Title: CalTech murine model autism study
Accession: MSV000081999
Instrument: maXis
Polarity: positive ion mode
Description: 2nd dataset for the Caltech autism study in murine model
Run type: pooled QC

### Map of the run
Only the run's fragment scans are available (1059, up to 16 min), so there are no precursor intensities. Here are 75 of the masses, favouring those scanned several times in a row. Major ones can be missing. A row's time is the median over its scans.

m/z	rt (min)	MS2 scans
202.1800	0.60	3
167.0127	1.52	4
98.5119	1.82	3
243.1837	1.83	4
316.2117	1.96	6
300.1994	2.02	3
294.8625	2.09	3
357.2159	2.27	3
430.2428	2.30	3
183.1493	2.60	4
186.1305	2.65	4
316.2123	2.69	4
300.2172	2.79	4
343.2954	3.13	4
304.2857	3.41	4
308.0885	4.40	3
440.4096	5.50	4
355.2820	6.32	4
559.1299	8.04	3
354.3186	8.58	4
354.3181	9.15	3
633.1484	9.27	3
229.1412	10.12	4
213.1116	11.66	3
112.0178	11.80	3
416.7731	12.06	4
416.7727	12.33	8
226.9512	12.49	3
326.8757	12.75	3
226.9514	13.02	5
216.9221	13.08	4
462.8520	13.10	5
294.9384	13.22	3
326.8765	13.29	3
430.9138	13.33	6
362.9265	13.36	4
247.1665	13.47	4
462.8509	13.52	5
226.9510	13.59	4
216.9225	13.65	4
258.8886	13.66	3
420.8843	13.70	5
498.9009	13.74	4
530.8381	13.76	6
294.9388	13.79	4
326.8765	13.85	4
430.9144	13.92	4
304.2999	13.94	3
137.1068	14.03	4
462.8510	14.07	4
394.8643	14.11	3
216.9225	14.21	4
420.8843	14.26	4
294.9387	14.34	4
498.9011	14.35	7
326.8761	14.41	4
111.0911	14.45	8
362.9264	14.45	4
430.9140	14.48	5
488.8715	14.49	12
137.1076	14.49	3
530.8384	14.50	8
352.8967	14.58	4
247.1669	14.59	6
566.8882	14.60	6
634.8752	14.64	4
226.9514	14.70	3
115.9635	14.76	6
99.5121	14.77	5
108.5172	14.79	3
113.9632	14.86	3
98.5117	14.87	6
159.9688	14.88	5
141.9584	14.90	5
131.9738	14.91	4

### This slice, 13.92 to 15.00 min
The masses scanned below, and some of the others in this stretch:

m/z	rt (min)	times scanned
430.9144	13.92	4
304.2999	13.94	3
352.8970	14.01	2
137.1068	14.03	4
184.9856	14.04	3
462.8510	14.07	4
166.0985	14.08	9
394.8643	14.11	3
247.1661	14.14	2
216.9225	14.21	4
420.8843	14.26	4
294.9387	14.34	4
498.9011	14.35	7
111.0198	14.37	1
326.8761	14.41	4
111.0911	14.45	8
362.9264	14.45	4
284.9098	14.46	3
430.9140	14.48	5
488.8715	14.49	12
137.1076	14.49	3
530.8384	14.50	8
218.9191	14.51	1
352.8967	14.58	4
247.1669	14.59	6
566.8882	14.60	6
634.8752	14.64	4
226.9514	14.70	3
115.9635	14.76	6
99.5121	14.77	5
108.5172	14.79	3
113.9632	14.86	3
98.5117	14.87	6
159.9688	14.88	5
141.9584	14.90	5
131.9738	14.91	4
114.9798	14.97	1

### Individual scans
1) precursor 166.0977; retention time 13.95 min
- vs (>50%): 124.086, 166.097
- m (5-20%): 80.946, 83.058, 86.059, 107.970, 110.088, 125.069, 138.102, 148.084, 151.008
Best ion formula, uncertain: C8H12N3O+. This scan alone may not settle the call.
Chance of each structure for C8H11N3O [M+H]+:
N-(2,5-dimethylpyrimidin-4-yl)acetamide, CC(=O)Nc1nc(C)ncc1C (in silico): 0.06
CC(=O)Nc1cnc(C)nc1C (in silico): 0.03
CC(=O)Nc1nc(C)cnc1C (in silico): 0.03
none of these: 0.88

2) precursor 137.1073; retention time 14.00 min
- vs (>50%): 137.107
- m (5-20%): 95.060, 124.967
Likely formula C8H12N2 ([M+H]+, ion C8H13N2+). This scan alone may not settle the call.
Chance of each structure for C8H12N2 [M+H]+:
2-Isopropyl-5-methylpyrazine, Cc1cnc(C(C)C)cn1: 0.29
1-propan-2-yl-1,4-diazepine, CC(C)N1C=CC=NC=C1: 0.07
2-Methyl-3-propylpyrazine, CCCc1nccnc1C: 0.05
none of these: 0.59

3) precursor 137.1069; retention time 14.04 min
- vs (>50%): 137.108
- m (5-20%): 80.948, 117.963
Best ion formula, uncertain: C8H13N2+. This scan alone may not settle the call.

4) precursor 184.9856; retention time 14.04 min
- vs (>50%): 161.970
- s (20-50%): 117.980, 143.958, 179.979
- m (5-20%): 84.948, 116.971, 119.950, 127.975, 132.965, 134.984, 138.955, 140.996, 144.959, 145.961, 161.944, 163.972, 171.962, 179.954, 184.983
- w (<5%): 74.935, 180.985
Reads as inorganic or metal-containing ion.

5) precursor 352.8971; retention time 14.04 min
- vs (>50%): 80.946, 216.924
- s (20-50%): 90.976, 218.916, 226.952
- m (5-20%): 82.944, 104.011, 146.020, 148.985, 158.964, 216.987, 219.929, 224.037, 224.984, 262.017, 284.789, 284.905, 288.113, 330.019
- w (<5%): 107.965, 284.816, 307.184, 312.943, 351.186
Reads as inorganic or metal-containing ion.

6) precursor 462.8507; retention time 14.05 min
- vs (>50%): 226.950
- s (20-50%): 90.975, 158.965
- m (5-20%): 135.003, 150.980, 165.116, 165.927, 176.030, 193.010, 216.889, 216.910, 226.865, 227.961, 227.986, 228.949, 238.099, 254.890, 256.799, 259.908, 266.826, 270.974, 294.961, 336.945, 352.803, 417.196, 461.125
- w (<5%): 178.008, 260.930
Reads as inorganic or metal-containing ion. This scan alone may not settle the call.

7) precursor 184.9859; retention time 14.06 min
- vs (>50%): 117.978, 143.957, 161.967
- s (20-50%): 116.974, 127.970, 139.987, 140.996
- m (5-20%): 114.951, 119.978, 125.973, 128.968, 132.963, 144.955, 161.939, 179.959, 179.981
Reads as inorganic or metal-containing ion.

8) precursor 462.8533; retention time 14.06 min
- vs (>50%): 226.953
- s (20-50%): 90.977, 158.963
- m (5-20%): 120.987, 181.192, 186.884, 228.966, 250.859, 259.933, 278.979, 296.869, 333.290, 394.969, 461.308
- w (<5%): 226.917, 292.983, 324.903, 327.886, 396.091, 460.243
Reads as inorganic or metal-containing ion.

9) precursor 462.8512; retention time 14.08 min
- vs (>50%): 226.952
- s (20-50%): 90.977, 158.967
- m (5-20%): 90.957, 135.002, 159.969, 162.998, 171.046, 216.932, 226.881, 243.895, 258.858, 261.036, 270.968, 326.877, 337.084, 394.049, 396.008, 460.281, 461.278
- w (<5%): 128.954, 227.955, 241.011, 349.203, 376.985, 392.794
Reads as inorganic or metal-containing ion. This scan alone may not settle the call.

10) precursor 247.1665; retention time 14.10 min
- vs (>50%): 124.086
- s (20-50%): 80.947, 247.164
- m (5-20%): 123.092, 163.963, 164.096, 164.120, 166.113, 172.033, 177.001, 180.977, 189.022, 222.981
Best ion formula, uncertain: C12H19N6+. This scan alone may not settle the call.

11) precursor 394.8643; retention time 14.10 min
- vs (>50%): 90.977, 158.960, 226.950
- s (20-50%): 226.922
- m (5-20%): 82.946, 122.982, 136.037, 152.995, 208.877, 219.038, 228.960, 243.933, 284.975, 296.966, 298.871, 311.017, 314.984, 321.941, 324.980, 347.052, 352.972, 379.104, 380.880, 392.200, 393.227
Reads as inorganic or metal-containing ion. This scan alone may not settle the call.

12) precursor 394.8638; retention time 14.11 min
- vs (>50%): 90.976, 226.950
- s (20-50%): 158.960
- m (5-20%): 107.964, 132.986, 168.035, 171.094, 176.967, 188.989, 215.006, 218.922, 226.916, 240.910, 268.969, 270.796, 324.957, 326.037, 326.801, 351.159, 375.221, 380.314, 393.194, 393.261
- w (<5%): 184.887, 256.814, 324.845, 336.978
Reads as inorganic or metal-containing ion.

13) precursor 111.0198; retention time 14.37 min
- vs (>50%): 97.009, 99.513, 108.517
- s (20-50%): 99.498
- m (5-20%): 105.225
Best ion formula, uncertain: C2H8O3P+. This scan alone may not settle the call.

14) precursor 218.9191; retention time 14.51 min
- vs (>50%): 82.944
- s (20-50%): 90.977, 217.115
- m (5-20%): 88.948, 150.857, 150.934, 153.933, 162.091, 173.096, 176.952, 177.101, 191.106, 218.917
Reads as inorganic or metal-containing ion. This scan alone may not settle the call.

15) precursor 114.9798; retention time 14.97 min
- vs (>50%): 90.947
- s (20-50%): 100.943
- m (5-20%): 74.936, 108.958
Reads as inorganic or metal-containing ion.

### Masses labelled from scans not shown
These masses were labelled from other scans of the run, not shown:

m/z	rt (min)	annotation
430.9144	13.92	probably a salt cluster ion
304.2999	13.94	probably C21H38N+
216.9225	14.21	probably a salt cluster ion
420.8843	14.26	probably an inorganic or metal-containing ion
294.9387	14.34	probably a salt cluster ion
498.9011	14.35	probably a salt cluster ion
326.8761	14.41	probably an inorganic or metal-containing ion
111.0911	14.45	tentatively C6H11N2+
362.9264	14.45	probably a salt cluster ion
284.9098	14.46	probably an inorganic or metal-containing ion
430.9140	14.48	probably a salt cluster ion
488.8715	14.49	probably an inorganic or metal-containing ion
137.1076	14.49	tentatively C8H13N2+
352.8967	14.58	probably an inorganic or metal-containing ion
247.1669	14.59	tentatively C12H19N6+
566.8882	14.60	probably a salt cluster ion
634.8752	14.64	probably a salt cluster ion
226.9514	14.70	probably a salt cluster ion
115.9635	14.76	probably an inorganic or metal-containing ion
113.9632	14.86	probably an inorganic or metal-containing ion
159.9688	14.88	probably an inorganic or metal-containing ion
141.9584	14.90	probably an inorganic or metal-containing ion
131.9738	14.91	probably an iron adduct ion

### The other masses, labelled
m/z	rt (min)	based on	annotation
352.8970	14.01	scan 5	probably an inorganic or metal-containing ion
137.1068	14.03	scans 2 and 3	probably C8H12N2 [M+H]+
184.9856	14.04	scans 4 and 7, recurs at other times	probably an inorganic or metal-containing ion (perhaps background, or a peak's tail)
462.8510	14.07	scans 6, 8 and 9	probably an inorganic or metal-containing ion
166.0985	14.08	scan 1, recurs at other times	tentatively C8H12N3O+ (perhaps background, or a peak's tail)
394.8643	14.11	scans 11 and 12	probably an inorganic or metal-containing ion
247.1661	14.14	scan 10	tentatively C12H19N6+
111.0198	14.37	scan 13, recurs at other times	tentatively C2H8O3P+ (perhaps background, or a peak's tail)
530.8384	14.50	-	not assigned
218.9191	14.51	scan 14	probably an inorganic or metal-containing ion
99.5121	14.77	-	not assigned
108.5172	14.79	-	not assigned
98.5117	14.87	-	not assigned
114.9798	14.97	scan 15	probably an inorganic or metal-containing ion